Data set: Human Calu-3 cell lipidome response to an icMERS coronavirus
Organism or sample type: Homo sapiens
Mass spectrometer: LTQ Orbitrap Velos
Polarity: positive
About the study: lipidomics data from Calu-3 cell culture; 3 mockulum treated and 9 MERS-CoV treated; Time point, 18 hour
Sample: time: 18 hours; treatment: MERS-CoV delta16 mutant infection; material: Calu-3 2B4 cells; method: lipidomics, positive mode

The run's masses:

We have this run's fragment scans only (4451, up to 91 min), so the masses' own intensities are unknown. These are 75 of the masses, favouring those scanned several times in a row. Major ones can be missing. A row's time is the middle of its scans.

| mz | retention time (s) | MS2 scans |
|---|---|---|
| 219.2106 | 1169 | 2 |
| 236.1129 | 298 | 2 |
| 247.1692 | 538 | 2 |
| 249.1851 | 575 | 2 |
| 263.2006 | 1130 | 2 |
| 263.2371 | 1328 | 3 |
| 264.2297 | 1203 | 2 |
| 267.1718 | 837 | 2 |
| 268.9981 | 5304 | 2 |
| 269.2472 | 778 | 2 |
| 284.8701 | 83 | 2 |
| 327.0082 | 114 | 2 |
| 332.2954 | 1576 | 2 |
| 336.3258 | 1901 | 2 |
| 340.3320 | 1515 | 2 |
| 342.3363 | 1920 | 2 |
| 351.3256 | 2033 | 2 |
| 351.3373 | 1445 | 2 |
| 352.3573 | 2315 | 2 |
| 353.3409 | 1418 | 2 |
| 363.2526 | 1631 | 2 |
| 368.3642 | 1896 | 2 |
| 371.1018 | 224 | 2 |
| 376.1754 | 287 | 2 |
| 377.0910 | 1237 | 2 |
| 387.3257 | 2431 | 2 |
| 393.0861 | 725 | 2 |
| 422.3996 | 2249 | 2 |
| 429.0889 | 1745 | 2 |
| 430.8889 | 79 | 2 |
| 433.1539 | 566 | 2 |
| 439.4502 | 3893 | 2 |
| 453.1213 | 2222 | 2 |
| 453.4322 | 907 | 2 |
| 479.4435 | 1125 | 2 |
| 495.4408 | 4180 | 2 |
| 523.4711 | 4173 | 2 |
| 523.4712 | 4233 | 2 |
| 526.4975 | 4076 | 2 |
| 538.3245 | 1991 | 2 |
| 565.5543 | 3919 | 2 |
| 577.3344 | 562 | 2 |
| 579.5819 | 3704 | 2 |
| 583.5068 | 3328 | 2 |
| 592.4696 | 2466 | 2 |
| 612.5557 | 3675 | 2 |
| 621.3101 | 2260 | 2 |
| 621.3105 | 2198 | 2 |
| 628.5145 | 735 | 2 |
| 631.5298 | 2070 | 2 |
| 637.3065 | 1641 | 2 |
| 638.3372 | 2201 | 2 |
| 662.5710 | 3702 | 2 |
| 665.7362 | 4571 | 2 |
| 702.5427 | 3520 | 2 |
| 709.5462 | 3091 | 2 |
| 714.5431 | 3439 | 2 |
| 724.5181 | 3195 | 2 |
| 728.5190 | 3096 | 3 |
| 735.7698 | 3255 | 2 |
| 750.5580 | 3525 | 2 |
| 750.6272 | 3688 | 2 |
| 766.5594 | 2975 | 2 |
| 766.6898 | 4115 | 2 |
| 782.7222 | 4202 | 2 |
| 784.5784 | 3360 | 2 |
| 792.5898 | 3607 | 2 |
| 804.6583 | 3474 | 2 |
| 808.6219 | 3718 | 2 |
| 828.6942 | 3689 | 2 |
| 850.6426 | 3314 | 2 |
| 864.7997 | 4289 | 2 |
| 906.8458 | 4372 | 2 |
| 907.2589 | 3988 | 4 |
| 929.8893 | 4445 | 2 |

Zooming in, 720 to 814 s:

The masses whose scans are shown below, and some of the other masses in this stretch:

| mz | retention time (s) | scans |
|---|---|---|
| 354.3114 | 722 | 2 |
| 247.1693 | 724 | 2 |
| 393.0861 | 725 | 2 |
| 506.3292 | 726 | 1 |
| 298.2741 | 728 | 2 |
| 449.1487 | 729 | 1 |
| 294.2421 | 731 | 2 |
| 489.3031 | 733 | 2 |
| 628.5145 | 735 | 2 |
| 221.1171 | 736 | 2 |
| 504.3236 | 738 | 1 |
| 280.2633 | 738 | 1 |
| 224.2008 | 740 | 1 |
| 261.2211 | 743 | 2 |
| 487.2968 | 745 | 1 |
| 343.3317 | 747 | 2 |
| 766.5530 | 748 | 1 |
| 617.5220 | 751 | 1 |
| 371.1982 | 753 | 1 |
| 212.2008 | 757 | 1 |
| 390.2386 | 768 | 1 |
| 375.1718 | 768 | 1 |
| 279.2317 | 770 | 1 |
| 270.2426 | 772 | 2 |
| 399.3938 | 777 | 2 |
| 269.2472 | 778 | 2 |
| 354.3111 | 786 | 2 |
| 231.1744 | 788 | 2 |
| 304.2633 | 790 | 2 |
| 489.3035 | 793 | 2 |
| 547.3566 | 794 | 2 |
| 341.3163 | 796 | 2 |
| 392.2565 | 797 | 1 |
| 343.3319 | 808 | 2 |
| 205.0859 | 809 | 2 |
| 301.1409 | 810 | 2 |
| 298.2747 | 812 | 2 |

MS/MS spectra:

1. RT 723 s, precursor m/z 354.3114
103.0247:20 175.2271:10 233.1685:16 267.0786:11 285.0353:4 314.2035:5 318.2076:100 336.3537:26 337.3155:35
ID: Likely siloxane background ion. A better scan would help confirm this.

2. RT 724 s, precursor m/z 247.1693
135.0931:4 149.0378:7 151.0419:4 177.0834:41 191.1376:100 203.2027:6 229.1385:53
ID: Ion formula C16H23O2+; adduct and structure open. A better scan would help confirm this. Some main peaks are unassigned, so the spectrum may be mixed.

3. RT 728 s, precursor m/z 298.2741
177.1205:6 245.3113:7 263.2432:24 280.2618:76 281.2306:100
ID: Ion formula C18H36NO2+; adduct and structure open. Some main peaks are unassigned, so the spectrum may be mixed.

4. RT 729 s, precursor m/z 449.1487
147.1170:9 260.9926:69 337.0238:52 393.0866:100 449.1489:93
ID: Mass differences fit C4H8 to 393.0866. Fragments with one fitting formula: 147.1170 C11H15+. Ranked ion formulas (unconfirmed): C19H31O8P2+ 0.41; C24H27NaO5P+ 0.11.

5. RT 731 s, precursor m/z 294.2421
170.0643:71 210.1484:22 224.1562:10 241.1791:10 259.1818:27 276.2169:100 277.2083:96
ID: Ion formula C18H32NO2+; adduct and structure open. A better scan would help confirm this. Some main peaks are unassigned, so the spectrum may be mixed.

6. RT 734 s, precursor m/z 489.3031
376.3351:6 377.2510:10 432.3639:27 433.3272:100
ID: Best ion formula, uncertain: C29H44O4P+. The selected precursor is its M+2 isotope peak.

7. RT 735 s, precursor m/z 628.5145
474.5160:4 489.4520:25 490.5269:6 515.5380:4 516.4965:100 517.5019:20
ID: Ranked ion formulas (unconfirmed): C36H70NO7+ 0.49.

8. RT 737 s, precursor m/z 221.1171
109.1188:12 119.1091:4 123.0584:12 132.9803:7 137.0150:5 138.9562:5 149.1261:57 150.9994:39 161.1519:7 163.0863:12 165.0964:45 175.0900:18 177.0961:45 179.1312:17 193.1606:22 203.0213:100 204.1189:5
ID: Ion formula C13H17O3+; adduct and structure open. A better scan would help confirm this. Some main peaks are unassigned, so the spectrum may be mixed.

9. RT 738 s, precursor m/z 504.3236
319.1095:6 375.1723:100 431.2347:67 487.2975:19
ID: Mass differences fit NH3 to 487.2975. Best ion formula, uncertain: C29H47NO4P+.
Ranked candidates for C29H43O4P [M+NH4]+: CC(C)(C)c1cc2c(c(C(C)(C)C)c1)OP(=O)(O)Oc1c(cc(C(C)(C)C)cc1C(C)(C)C)C2, p=0.47; other, p=0.53

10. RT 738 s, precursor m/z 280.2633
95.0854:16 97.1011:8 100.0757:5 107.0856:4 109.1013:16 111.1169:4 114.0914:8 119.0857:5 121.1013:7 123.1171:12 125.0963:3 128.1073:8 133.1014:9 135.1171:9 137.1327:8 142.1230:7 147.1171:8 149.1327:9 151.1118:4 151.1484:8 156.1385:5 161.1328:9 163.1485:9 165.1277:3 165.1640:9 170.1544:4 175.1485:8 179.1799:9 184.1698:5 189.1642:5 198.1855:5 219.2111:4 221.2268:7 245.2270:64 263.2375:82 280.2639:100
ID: Mass differences fit NH3 to 263.2375, H2O + NH3 to 245.2270. A weak lead: FA 18:2 amide, C18H33NO, [M+H]+.

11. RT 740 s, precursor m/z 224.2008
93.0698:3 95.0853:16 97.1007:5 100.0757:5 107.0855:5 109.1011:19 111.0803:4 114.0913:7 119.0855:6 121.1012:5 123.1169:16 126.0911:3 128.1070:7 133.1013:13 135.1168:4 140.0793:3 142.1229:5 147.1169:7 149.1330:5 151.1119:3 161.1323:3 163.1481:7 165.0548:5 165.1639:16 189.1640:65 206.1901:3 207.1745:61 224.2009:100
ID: Mass differences fit NH3 to 207.1745, H2O + NH3 to 189.1640. A weak lead: FA 14:2 amide, C14H25NO, [M+H]+.

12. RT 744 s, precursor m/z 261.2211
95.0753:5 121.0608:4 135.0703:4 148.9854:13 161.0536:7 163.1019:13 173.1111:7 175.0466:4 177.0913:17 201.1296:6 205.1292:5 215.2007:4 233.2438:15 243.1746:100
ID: Ion formula C18H29O+; adduct and structure open. A better scan would help confirm this. Some main peaks are unassigned, so the spectrum may be mixed.

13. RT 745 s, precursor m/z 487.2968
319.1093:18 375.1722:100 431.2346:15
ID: Mass differences fit C4H8 to 431.2346. [M+H]+ of C29H43O4P; best candidate, uncertain: CC(C)(C)c1cc2c(c(C(C)(C)C)c1)OP(=O)(O)Oc1c(cc(C(C)(C)C)cc1C(C)(C)C)C2. Class: Organic phosphoric acids and derivatives.
Ranked candidates for C29H43O4P [M+H]+: CC(C)(C)c1cc2c(c(C(C)(C)C)c1)OP(=O)(O)Oc1c(cc(C(C)(C)C)cc1C(C)(C)C)C2, p=0.54; CC(C)(C)c1ccc2c(C(C)(C)C)c1Cc1c(C(C)(C)C)ccc(c1C(C)(C)C)OP(=O)(O)O2, p=0.04; COP1(=O)Oc2c(cc(C(C)(C)C)cc2C(C)(C)C)-c2cc(C(C)(C)C)cc(C(C)(C)C)c2O1, p=0.04; CC(C)(C)c1cc2c(c(C(C)(C)C)c1)Cc1c(cc(C(C)(C)C)cc1C(C)(C)C)OP(=O)(O)O2, p=0.04; other, p=0.34

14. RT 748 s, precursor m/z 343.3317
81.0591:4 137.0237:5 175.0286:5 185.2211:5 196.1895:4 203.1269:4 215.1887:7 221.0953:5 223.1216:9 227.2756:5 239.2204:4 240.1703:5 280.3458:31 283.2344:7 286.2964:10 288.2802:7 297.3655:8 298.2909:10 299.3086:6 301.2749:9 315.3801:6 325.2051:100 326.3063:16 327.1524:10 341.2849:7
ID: Mass differences fit NH3 to 326.3063. Best ion formula, uncertain: C20H43N2O2+. A better scan would help confirm this.

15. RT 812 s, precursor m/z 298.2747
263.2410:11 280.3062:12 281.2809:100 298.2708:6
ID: Best ion formula, uncertain: C18H36NO2+. A better scan would help confirm this. Some main peaks are unassigned, so the spectrum may be mixed.

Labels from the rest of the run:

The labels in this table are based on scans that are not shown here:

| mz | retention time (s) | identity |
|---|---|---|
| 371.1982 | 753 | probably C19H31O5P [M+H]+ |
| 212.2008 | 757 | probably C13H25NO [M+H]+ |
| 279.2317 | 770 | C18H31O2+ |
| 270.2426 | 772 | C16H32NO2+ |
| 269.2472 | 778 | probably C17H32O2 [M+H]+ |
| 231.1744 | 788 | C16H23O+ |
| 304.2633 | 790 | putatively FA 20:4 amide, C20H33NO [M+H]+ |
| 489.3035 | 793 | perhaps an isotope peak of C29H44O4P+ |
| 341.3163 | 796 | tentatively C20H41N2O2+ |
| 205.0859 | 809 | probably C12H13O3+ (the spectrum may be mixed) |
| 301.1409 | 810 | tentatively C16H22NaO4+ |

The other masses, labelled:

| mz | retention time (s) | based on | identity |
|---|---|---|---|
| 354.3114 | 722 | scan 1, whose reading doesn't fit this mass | unlabelled |
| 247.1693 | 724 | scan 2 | probably C16H23O2+ (the spectrum may be mixed) |
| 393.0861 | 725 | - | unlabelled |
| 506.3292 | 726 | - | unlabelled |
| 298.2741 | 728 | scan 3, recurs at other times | probably C18H36NO2+ (the spectrum may be mixed) (perhaps background, or a peak's tail) |
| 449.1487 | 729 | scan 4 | unlabelled |
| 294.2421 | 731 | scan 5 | probably C18H32NO2+ (the spectrum may be mixed) |
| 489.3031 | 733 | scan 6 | perhaps an isotope peak of C29H44O4P+ |
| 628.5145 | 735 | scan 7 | unlabelled |
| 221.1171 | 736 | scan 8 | probably C13H17O3+ (the spectrum may be mixed) |
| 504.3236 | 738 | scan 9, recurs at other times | tentatively C29H47NO4P+ (perhaps background, or a peak's tail) |
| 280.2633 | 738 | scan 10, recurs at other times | tentatively FA 18:2 amide, C18H33NO [M+H]+ (perhaps background, or a peak's tail) |
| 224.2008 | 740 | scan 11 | tentatively FA 14:2 amide, C14H25NO [M+H]+ |
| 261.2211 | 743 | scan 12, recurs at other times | probably C18H29O+ (the spectrum may be mixed) (perhaps background, or a peak's tail) |
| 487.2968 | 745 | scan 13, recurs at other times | tentatively CC(C)(C)c1cc2c(c(C(C)(C)C)c1)OP(=O)(O)Oc1c(cc(C(C)(C)C)cc1C(C)(C)C)C2, C29H43O4P [M+H]+, usually a lab contaminant (perhaps background, or a peak's tail) |
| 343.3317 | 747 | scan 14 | tentatively C20H43N2O2+ |
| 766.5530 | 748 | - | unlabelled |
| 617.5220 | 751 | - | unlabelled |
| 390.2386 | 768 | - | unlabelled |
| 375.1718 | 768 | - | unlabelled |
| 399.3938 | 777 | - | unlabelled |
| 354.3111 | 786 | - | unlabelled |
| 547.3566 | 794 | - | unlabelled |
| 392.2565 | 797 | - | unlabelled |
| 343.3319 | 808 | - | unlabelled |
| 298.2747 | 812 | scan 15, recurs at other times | tentatively C18H36NO2+ (the spectrum may be mixed) (perhaps background, or a peak's tail) |